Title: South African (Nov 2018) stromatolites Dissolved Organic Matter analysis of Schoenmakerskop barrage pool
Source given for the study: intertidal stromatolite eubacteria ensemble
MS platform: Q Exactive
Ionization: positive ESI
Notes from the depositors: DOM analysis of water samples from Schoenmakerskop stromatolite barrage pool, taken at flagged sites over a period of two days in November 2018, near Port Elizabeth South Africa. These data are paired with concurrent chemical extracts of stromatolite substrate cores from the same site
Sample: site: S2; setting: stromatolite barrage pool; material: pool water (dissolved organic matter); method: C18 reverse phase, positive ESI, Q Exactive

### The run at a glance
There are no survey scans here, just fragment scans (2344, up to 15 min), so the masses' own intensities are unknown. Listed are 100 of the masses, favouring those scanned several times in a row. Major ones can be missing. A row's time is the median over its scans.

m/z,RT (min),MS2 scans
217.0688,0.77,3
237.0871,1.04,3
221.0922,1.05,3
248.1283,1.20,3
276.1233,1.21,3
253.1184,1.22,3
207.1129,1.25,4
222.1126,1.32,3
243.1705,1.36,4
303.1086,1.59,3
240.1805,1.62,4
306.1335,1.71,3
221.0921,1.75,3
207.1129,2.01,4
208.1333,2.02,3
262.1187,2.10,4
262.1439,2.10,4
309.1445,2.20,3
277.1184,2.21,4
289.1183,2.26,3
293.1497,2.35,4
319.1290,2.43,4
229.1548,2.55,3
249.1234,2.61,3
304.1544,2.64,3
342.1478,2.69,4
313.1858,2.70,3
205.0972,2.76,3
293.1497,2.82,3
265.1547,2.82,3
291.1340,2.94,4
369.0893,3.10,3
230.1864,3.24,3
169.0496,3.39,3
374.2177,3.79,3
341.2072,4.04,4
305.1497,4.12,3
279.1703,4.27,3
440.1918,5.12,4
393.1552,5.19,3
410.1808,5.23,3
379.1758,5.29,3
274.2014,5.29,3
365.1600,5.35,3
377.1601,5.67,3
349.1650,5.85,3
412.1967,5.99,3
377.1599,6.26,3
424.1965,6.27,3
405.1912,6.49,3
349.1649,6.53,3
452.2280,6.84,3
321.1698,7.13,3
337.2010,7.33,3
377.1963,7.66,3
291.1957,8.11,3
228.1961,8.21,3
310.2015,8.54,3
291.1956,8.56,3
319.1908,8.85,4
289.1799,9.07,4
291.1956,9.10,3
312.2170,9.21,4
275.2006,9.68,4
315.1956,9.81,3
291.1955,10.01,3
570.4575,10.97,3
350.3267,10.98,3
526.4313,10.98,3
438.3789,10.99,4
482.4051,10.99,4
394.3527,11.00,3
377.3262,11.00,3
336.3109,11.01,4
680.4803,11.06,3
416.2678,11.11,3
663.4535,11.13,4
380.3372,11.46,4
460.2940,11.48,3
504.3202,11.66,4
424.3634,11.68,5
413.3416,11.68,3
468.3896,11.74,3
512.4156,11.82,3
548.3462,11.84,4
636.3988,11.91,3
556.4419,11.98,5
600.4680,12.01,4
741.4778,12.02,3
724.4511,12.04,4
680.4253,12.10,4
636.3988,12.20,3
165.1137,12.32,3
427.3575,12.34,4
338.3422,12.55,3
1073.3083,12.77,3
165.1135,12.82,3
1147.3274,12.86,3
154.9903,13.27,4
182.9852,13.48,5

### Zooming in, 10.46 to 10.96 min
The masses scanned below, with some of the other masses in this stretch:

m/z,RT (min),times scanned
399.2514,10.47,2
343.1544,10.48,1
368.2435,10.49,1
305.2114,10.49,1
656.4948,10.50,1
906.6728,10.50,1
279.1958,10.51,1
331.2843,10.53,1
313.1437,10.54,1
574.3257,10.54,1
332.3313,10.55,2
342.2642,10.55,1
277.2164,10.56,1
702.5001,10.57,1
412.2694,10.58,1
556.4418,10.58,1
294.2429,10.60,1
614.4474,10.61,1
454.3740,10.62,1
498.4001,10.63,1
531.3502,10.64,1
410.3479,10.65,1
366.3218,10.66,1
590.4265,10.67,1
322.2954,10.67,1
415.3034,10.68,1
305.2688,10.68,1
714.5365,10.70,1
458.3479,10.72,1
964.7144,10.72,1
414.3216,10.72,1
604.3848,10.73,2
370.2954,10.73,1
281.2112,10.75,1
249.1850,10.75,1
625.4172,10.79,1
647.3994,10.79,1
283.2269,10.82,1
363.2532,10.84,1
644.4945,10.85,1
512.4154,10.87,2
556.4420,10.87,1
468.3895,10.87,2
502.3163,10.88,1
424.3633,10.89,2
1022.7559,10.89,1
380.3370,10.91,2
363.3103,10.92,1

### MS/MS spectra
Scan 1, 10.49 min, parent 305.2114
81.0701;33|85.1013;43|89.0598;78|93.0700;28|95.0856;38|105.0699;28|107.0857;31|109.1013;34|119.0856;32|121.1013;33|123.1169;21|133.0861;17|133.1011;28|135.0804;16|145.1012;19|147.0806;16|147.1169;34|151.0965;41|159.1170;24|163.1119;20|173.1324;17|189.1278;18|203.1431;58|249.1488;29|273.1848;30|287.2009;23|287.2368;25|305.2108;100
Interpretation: Likely formula C19H28O3 ([M+H]+, ion C19H29O3+). Confidence 0.84.
Peak assignments:
  305.2108 precursor
  287.2009 C19H27O2+ (loss of H2O)
  273.1848 C18H25O2+ (loss of CH4O)
  249.1488 C15H21O3+ (loss of C4H8)
  203.1431 C14H19O+
  189.1278 C13H17O+
  173.1324 C13H17+
  163.1119 C11H15O+
  159.1170 C12H15+
  147.1169 C11H15+
  147.0806 C10H11O+
  145.1012 C11H13+
  135.0804 C9H11O+
  133.1011 C10H13+
  123.1169 C9H15+
  119.0856 C9H11+
  109.1013 C8H13+
  107.0857 C8H11+
  105.0699 C8H9+
  95.0856 C7H11+
  93.0700 C7H9+
  85.1013 C6H13+
  81.0701 C6H9+

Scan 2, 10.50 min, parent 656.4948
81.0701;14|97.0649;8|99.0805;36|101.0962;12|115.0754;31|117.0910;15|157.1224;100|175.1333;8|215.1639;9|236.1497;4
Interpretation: Likely formula C33H66O11 ([M+NH4]+, ion C33H70NO11+). Confidence 0.93.
Structure candidates for C33H66O11 [M+NH4]+, most likely first:
  C=CCOCC(C)OCC(C)OCC(C)OCC(C)OCC(C)OCC(C)OCC(C)OCC(C)OCC(C)OCC(C)O (in silico) 7%
  C=CCOC(C)COC(C)COC(C)COC(C)COC(C)COC(C)COC(C)COC(C)COC(C)COC(C)CO (in silico) 4%
  other 89%
Peak assignments:
  236.1497 C10H22NO5+
  215.1639 C12H23O3+
  175.1333 C9H19O3+
  157.1224 C9H17O2+
  117.0910 C6H13O2+
  115.0754 C6H11O2+
  101.0962 C6H13O+
  99.0805 C6H11O+
  97.0649 C6H9O+
  81.0701 C6H9+

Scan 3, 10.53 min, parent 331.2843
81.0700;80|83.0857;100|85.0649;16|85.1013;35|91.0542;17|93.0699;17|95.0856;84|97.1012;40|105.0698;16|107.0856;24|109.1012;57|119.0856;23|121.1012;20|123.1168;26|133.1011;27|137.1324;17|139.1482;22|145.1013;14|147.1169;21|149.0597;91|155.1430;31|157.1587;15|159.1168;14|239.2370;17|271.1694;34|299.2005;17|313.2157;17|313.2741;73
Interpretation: Likely formula C19H38O4 ([M+H]+, ion C19H39O4+). Confidence 0.96.
Peak assignments:
  313.2741 C19H37O3+ (loss of H2O)
  239.2370 C16H31O+ (loss of C3H8O3)
  159.1168 C12H15+
  157.1587 C10H21O+
  155.1430 C10H19O+
  147.1169 C11H15+
  145.1013 C11H13+
  139.1482 C10H19+
  137.1324 C10H17+
  133.1011 C10H13+
  123.1168 C9H15+
  119.0856 C9H11+
  109.1012 C8H13+
  107.0856 C8H11+
  105.0698 C8H9+
  97.1012 C7H13+
  95.0856 C7H11+
  93.0699 C7H9+
  91.0542 C7H7+
  85.1013 C6H13+
  85.0649 C5H9O+
  83.0857 C6H11+
  81.0700 C6H9+

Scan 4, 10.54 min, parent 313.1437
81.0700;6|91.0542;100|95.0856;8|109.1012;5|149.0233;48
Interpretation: [M+H]+ of C19H20O4: Benzyl butyl phthalate, CCCCOC(=O)c1ccccc1C(=O)OCc1ccccc1, or an isomer much like it. Confidence 0.90.
Peak assignments:
  149.0233 C8H5O3+
  109.1012 C8H13+
  95.0856 C7H11+
  91.0542 C7H7+
  81.0700 C6H9+

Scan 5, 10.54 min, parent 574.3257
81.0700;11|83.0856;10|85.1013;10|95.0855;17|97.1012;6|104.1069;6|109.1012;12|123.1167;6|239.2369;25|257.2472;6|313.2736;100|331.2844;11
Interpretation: A weak lead: SQMG 16:0, C25H48O11S, [M+NH4]+. Confidence 0.59.
Peak assignments:
  331.2844 C19H39O4+
  313.2736 C19H37O3+
  257.2472 C16H33O2+
  239.2369 C16H31O+
  123.1167 C9H15+
  109.1012 C8H13+
  97.1012 C7H13+
  95.0855 C7H11+
  85.1013 C6H13+
  83.0856 C6H11+
  81.0700 C6H9+

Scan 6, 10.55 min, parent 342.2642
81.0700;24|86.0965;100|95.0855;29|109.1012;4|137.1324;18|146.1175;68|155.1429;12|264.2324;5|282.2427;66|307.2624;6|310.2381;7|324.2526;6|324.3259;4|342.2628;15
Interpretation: The ion is C19H36NO4+. Confidence 1.00. Likely class: Carboxylic acids and derivatives.
Peak assignments:
  342.2628 precursor
  324.2526 C19H34NO3+ (loss of H2O)
  310.2381 C18H32NO3+ (loss of CH4O)
  282.2427 C17H32NO2+ (loss of C2H4O2)
  264.2324 C17H30NO+ (loss of C2H6O3)
  155.1429 C10H19O+
  146.1175 C7H16NO2+
  137.1324 C10H17+
  109.1012 C8H13+
  95.0855 C7H11+
  86.0965 C5H12N+
  81.0700 C6H9+

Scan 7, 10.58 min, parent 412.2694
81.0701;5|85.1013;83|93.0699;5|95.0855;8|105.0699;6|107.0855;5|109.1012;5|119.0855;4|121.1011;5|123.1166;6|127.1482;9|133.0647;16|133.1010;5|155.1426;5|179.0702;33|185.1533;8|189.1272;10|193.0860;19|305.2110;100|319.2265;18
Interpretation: Likely formula C22H34O6 ([M+NH4]+, ion C22H38NO6+). Confidence 0.84.
Peak assignments:
  319.2265 C20H31O3+ (loss of C2H7NO3)
  305.2110 C19H29O3+
  193.0860 C11H13O3+
  189.1272 C13H17O+
  185.1533 C11H21O2+
  179.0702 C10H11O3+
  155.1426 C10H19O+
  133.1010 C10H13+
  133.0647 C9H9O+
  127.1482 C9H19+
  123.1166 C9H15+
  119.0855 C9H11+
  109.1012 C8H13+
  107.0855 C8H11+
  105.0699 C8H9+
  95.0855 C7H11+
  93.0699 C7H9+
  85.1013 C6H13+
  81.0701 C6H9+

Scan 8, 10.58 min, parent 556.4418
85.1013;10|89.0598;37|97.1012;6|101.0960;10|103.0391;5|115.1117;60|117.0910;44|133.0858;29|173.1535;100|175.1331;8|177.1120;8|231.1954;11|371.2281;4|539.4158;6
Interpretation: Likely formula C28H58O9 ([M+NH4]+, ion C28H62NO9+). Confidence 1.00.
Peak assignments:
  539.4158 C28H59O9+ (loss of NH3)
  371.2281 C16H35O9+
  231.1954 C13H27O3+
  177.1120 C8H17O4+
  175.1331 C9H19O3+
  173.1535 C10H21O2+
  133.0858 C6H13O3+
  117.0910 C6H13O2+
  115.1117 C7H15O+
  103.0391 C4H7O3+
  101.0960 C6H13O+
  97.1012 C7H13+
  89.0598 C4H9O2+
  85.1013 C6H13+

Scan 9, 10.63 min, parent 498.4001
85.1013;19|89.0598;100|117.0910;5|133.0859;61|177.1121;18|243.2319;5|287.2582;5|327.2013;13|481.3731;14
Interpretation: [M+NH4]+ of C25H52O8; a weak lead is CCCCCCCCCCCOCCOCCOCCOCCOCCOCCOCCO or something close to it. Confidence 0.55.
Peak assignments:
  481.3731 C25H53O8+ (loss of NH3)
  327.2013 C14H31O8+
  243.2319 C15H31O2+
  177.1121 C8H17O4+
  133.0859 C6H13O3+
  117.0910 C6H13O2+
  89.0598 C4H9O2+
  85.1013 C6H13+

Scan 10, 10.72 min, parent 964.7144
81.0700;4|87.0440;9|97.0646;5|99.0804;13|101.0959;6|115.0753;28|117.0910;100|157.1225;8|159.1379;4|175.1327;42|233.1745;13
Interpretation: [M+NH4]+ of C48H98O17, probably CC(O)COC(C)COC(C)COC(C)COC(C)COC(C)COC(C)COC(C)COC(C)COC(C)COC(C)COC(C)COC(C)COC(C)COC(C)COC(C)CO. Confidence 0.75.
Structure candidates for C48H98O17 [M+NH4]+, most likely first:
  CC(O)COC(C)COC(C)COC(C)COC(C)COC(C)COC(C)COC(C)COC(C)COC(C)COC(C)COC(C)COC(C)COC(C)COC(C)COC(C)CO 75%
  other 25%
Peak assignments:
  233.1745 C12H25O4+
  175.1327 C9H19O3+
  159.1379 C9H19O2+
  157.1225 C9H17O2+
  117.0910 C6H13O2+
  115.0753 C6H11O2+
  101.0959 C6H13O+
  99.0804 C6H11O+
  97.0646 C6H9O+
  87.0440 C4H7O2+
  81.0700 C6H9+

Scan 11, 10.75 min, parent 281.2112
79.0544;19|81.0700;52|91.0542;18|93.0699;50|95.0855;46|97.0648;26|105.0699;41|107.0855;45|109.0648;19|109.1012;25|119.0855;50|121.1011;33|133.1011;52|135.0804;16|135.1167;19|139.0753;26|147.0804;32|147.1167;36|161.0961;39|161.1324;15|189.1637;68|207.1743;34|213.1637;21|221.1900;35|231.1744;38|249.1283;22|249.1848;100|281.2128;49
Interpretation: The ion is C17H29O3+. Confidence 1.00.
Peak assignments:
  281.2128 precursor
  249.1848 C16H25O2+ (loss of CH4O)
  231.1744 C16H23O+
  221.1900 C15H25O+ (loss of C2H4O2)
  213.1637 C16H21+
  207.1743 C14H23O+ (loss of C3H6O2)
  189.1637 C14H21+ (loss of C3H8O3)
  161.1324 C12H17+
  147.1167 C11H15+
  147.0804 C10H11O+
  139.0753 C8H11O2+
  135.1167 C10H15+
  135.0804 C9H11O+
  133.1011 C10H13+
  119.0855 C9H11+
  109.1012 C8H13+
  109.0648 C7H9O+
  107.0855 C8H11+
  105.0699 C8H9+
  97.0648 C6H9O+
  95.0855 C7H11+
  93.0699 C7H9+
  91.0542 C7H7+
  81.0700 C6H9+
  79.0544 C6H7+

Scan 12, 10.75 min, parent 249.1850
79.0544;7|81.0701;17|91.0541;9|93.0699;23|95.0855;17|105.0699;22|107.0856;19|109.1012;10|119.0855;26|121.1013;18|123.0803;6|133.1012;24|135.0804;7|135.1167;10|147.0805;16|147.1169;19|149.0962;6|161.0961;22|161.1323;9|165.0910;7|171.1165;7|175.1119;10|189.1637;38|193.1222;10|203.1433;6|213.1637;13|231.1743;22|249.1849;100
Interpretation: The ion is C16H25O2+. Confidence 1.00.
Peak assignments:
  249.1849 precursor
  231.1743 C16H23O+ (loss of H2O)
  213.1637 C16H21+ (loss of 2 H2O)
  203.1433 C14H19O+ (loss of C2H6O)
  193.1222 C12H17O2+ (loss of C4H8)
  189.1637 C14H21+ (loss of C2H4O2)
  175.1119 C12H15O+ (loss of C4H10O)
  171.1165 C13H15+
  165.0910 C10H13O2+ (loss of C6H12)
  161.1323 C12H17+ (loss of C4H8O2)
  161.0961 C11H13O+ (loss of C5H12O)
  149.0962 C10H13O+
  147.1169 C11H15+
  147.0805 C10H11O+
  135.1167 C10H15+
  135.0804 C9H11O+
  133.1012 C10H13+
  123.0803 C8H11O+
  119.0855 C9H11+
  109.1012 C8H13+
  107.0856 C8H11+
  105.0699 C8H9+
  95.0855 C7H11+
  93.0699 C7H9+
  91.0541 C7H7+
  81.0701 C6H9+
  79.0544 C6H7+

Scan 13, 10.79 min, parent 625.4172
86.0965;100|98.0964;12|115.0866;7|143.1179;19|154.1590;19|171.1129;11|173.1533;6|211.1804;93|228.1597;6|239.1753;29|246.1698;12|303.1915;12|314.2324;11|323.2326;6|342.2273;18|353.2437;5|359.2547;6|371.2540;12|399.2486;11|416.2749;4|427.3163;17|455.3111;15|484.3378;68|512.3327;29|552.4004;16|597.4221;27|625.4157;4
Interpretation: Likely formula C32H56N4O8 ([M+H]+, ion C32H57N4O8+). Confidence 1.00.
Peak assignments:
  625.4157 precursor
  597.4221 C31H57N4O7+ (loss of CO)
  552.4004 C30H54N3O6+ (loss of C2H3NO2)
  512.3327 C26H46N3O7+
  484.3378 C25H46N3O6+
  455.3111 C24H43N2O6+
  427.3163 C23H43N2O5+
  416.2749 C20H38N3O6+
  399.2486 C20H35N2O6+
  371.2540 C19H35N2O5+
  359.2547 C18H35N2O5+
  353.2437 C19H33N2O4+
  342.2273 C18H32NO5+
  323.2326 C18H31N2O3+
  314.2324 C17H32NO4+
  303.1915 C14H27N2O5+
  246.1698 C12H24NO4+
  239.1753 C13H23N2O2+
  228.1597 C12H22NO3+
  211.1804 C12H23N2O+
  173.1533 C10H21O2+
  171.1129 C8H15N2O2+
  154.1590 C10H20N+
  143.1179 C7H15N2O+
  115.0866 C5H11N2O+
  98.0964 C6H12N+
  86.0965 C5H12N+

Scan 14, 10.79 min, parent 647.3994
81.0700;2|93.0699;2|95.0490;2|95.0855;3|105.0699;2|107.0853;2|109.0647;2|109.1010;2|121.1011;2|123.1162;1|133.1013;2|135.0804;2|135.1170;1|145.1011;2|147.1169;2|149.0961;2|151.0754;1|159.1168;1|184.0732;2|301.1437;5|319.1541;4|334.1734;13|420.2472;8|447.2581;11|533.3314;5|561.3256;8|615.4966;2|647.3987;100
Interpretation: Elutes with scan 13, and the two masses fit one molecule, C32H56N4O8, as [M+H]+ there and [M+Na]+ here. That would make the ion C32H56N4NaO8+.
Peak assignments:
  647.3987 precursor
  561.3256 C27H46N4NaO7+ (loss of C5H10O)
  533.3314 C26H46N4NaO6+
  447.2581 C21H36N4NaO5+
  420.2472 C20H35N3NaO5+
  334.1734 C15H25N3NaO4+
  319.1541 C18H23O5+
  159.1168 C12H15+
  151.0754 C9H11O2+
  149.0961 C10H13O+
  147.1169 C11H15+
  145.1011 C11H13+
  135.1170 C10H15+
  135.0804 C9H11O+
  133.1013 C10H13+
  123.1162 C9H15+
  109.1010 C8H13+
  109.0647 C7H9O+
  107.0853 C8H11+
  105.0699 C8H9+
  95.0855 C7H11+
  95.0490 C6H7O+
  93.0699 C7H9+
  81.0700 C6H9+

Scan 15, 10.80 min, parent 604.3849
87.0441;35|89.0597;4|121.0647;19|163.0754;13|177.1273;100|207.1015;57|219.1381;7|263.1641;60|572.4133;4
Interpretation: [M+NH4]+ of C34H50O8, probably Cc1cc(CCC(=O)OCCOCCOCCOC(=O)CCc2cc(C)c(O)c(C(C)(C)C)c2)cc(C(C)(C)C)c1O. Confidence 0.83.
Structure candidates for C34H50O8 [M+NH4]+, most likely first:
  Cc1cc(CCC(=O)OCCOCCOCCOC(=O)CCc2cc(C)c(O)c(C(C)(C)C)c2)cc(C(C)(C)C)c1O 83%
  other 17%
Peak assignments:
  263.1641 C16H23O3+ (piece *CCOC(=O)CCc1cc(C)c(O)c(C(C)(C)C)c1)
  219.1381 C14H19O2+ (piece *C(=O)CCc1cc(C)c(O)c(C(C)(C)C)c1)
  207.1015 C12H15O3+
  177.1273 C12H17O+ (piece *Cc1cc(C)c(O)c(C(C)(C)C)c1)
  163.0754 C10H11O2+
  121.0647 C8H9O+
  87.0441 C4H7O2+

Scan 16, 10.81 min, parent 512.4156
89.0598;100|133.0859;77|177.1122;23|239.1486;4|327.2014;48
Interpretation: Likely formula C26H54O8 ([M+NH4]+, ion C26H58NO8+). Confidence 0.94. Likely class: Organooxygen compounds.
Peak assignments:
  327.2014 C14H31O8+
  239.1486 C10H23O6+
  177.1122 C8H17O4+
  133.0859 C6H13O3+
  89.0598 C4H9O2+

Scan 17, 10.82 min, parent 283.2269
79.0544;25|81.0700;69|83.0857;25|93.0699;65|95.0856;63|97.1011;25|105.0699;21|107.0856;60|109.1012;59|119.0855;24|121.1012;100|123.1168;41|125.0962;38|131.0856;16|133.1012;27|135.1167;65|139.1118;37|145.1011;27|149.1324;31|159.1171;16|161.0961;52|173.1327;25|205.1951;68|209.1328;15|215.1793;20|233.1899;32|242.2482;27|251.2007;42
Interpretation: The ion is C17H31O3+. Confidence 0.99.
Peak assignments:
  251.2007 C16H27O2+ (loss of CH4O)
  233.1899 C16H25O+
  215.1793 C16H23+
  205.1951 C15H25+ (loss of C2H6O3)
  149.1324 C11H17+
  145.1011 C11H13+
  139.1118 C9H15O+
  135.1167 C10H15+
  133.1012 C10H13+
  131.0856 C10H11+
  125.0962 C8H13O+
  123.1168 C9H15+
  119.0855 C9H11+
  109.1012 C8H13+
  107.0856 C8H11+
  105.0699 C8H9+
  97.1011 C7H13+
  95.0856 C7H11+
  93.0699 C7H9+
  83.0857 C6H11+
  81.0700 C6H9+
  79.0544 C6H7+

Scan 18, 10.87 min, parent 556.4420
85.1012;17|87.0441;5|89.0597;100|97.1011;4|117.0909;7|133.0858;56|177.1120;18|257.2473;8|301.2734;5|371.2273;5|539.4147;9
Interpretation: [M+NH4]+ of C28H58O9; a weak lead is Octaethylene glycol monododecyl ether, CCCCCCCCCCCCOCCOCCOCCOCCOCCOCCOCCOCCO or something close to it. Confidence 0.53.
Structure candidates for C28H58O9 [M+NH4]+, most likely first:
  Octaethylene glycol monododecyl ether, CCCCCCCCCCCCOCCOCCOCCOCCOCCOCCOCCOCCO 41%
  other 59%
Peak assignments:
  539.4147 C28H59O9+ (loss of NH3)
  371.2273 C16H35O9+
  301.2734 C18H37O3+
  257.2473 C16H33O2+
  177.1120 C8H17O4+
  133.0858 C6H13O3+
  117.0909 C6H13O2+
  97.1011 C7H13+
  89.0597 C4H9O2+
  87.0441 C4H7O2+
  85.1012 C6H13+

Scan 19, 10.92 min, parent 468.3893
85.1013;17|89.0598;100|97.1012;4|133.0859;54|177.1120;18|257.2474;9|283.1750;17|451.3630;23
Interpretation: Likely formula C24H50O7 ([M+NH4]+, ion C24H54NO7+). Confidence 0.82.
Structure candidates for C24H50O7 [M+NH4]+, most likely first:
  Hexaethylene glycol monododecyl ether, CCCCCCCCCCCCOCCOCCOCCOCCOCCOCCO 23%
  CCCCCCCCCCC(C)OCCOCCOCCOCCOCCOCCO (in silico) 5%
  other 72%
Peak assignments:
  451.3630 C24H51O7+ (loss of NH3)
  283.1750 C12H27O7+
  257.2474 C16H33O2+
  97.1012 C7H13+
  85.1013 C6H13+

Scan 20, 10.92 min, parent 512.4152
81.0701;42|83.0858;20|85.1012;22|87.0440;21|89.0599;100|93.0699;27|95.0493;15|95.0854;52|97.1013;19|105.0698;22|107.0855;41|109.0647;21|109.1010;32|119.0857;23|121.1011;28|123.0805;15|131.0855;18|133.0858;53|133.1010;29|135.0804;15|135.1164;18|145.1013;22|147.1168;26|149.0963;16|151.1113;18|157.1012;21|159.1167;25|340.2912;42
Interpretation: Ion formula probably C26H58NO8+. A better scan would help confirm this. Confidence 0.81.
Structure candidates for C26H54O8 [M+NH4]+, most likely first:
  Dodecylheptaglycol, CCCCCCCCCCCCOCCOCCOCCOCCOCCOCCOCCO 27%
  other 73%
Peak assignments:
  159.1167 C12H15+
  157.1012 C12H13+
  151.1113 C10H15O+
  149.0963 C10H13O+
  147.1168 C11H15+
  145.1013 C11H13+
  135.1164 C10H15+
  135.0804 C9H11O+
  133.1010 C10H13+
  133.0858 C6H13O3+
  131.0855 C10H11+
  123.0805 C8H11O+
  119.0857 C9H11+
  109.1010 C8H13+
  109.0647 C7H9O+
  107.0855 C8H11+
  105.0698 C8H9+
  97.1013 C7H13+
  95.0854 C7H11+
  95.0493 C6H7O+
  93.0699 C7H9+
  89.0599 C4H9O2+
  87.0440 C4H7O2+
  85.1012 C6H13+
  83.0858 C6H11+
  81.0701 C6H9+

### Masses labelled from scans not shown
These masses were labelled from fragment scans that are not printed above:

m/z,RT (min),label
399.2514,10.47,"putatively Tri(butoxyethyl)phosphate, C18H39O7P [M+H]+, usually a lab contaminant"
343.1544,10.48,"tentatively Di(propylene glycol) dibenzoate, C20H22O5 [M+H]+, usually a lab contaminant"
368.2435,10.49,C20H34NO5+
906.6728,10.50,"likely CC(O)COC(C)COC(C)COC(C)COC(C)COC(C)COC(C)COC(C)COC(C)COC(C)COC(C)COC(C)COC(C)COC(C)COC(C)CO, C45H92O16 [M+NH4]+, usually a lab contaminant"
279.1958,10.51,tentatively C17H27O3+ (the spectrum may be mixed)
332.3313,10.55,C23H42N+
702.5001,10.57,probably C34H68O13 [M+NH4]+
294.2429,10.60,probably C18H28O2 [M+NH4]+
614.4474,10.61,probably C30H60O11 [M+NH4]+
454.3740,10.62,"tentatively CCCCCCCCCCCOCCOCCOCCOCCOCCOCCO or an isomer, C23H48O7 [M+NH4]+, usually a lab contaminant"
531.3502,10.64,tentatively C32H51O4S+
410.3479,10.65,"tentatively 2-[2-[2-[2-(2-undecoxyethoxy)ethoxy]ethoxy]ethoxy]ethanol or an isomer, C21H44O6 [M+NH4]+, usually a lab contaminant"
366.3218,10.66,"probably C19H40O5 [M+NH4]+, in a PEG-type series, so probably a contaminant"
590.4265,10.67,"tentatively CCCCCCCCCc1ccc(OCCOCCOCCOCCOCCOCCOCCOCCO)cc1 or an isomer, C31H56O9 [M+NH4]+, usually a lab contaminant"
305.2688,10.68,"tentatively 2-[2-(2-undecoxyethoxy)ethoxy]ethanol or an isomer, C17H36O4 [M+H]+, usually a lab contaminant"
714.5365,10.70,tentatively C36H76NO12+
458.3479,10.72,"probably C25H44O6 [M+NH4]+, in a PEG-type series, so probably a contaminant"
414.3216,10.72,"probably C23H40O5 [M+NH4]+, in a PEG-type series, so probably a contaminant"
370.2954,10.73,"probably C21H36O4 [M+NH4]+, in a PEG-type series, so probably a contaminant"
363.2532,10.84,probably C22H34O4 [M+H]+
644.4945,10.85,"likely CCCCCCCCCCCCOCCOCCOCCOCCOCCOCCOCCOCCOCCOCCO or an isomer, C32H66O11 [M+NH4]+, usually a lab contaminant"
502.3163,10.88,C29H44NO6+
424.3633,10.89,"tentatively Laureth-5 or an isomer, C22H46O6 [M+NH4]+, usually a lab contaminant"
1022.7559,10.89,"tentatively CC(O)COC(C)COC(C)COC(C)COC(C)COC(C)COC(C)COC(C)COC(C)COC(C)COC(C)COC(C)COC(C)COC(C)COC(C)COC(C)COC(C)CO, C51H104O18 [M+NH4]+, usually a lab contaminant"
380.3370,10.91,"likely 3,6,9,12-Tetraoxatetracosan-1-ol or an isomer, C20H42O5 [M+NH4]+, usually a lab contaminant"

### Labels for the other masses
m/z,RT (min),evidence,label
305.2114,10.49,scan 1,probably C19H28O3 [M+H]+
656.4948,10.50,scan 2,probably C33H66O11 [M+NH4]+
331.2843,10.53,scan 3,probably C19H38O4 [M+H]+
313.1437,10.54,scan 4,"Benzyl butyl phthalate or an isomer, C19H20O4 [M+H]+, usually a lab contaminant"
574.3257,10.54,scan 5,"tentatively SQMG 16:0, C25H48O11S [M+NH4]+"
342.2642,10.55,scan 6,C19H36NO4+
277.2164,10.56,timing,probably [M+H]+ of the molecule that gives 294.2429 (C18H28O2)
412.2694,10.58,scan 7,probably C22H34O6 [M+NH4]+
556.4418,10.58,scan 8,"probably C28H58O9 [M+NH4]+, in a PEG-type series, so probably a contaminant"
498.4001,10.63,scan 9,"tentatively CCCCCCCCCCCOCCOCCOCCOCCOCCOCCOCCO or an isomer, C25H52O8 [M+NH4]+, usually a lab contaminant"
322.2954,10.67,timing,"probably [M+NH4]+ of the molecule that gives 305.2688 (tentatively 2-[2-(2-undecoxyethoxy)ethoxy]ethanol or an isomer), usually a lab contaminant"
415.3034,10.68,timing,"probably [M+Na]+ of the molecule that gives 410.3479 (C21H44O6), usually a lab contaminant"
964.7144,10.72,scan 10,"likely CC(O)COC(C)COC(C)COC(C)COC(C)COC(C)COC(C)COC(C)COC(C)COC(C)COC(C)COC(C)COC(C)COC(C)COC(C)COC(C)CO, C48H98O17 [M+NH4]+, usually a lab contaminant"
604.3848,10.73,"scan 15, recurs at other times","likely Cc1cc(CCC(=O)OCCOCCOCCOC(=O)CCc2cc(C)c(O)c(C(C)(C)C)c2)cc(C(C)(C)C)c1O, C34H50O8 [M+NH4]+, usually a lab contaminant (perhaps background, or a peak's tail)"
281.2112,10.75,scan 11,C17H29O3+
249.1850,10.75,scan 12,C16H25O2+
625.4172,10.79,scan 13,probably C32H56N4O8 [M+H]+
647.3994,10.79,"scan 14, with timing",probably [M+Na]+ of the molecule that gives 625.4172 (C32H56N4O8)
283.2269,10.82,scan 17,C17H31O3+
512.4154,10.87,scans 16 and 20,"probably C26H54O8 [M+NH4]+, in a PEG-type series, so probably a contaminant"
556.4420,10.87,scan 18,"tentatively Octaethylene glycol monododecyl ether or an isomer, C28H58O9 [M+NH4]+, usually a lab contaminant"
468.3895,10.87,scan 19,"probably C24H50O7 [M+NH4]+, in a PEG-type series, so probably a contaminant"
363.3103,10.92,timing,"probably [M+H]+ of the molecule that gives 380.3370 (likely 3,6,9,12-Tetraoxatetracosan-1-ol or an isomer), usually a lab contaminant"

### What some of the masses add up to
- At 10.60 min, 2 masses probably come from one molecule, C18H28O2: 294.2429 [M+NH4]+ and 277.2164 [M+H]+.
- At 10.65 min, 2 masses probably come from one molecule, tentatively 2-[2-[2-[2-(2-undecoxyethoxy)ethoxy]ethoxy]ethoxy]ethanol or an isomer (C21H44O6), usually a lab contaminant: 410.3479 [M+NH4]+ and 415.3034 [M+Na]+.
- At 10.68 min, 2 masses probably come from one molecule, tentatively 2-[2-(2-undecoxyethoxy)ethoxy]ethanol or an isomer (C17H36O4), usually a lab contaminant: 305.2688 [M+H]+ and 322.2954 [M+NH4]+.
- At 10.79 min, 2 masses probably come from one molecule, C32H56N4O8: 625.4172 [M+H]+ and 647.3994 [M+Na]+.
- At 10.91 min, 2 masses probably come from one molecule, likely 3,6,9,12-Tetraoxatetracosan-1-ol or an isomer (C20H42O5), usually a lab contaminant: 380.3370 [M+NH4]+ and 363.3103 [M+H]+.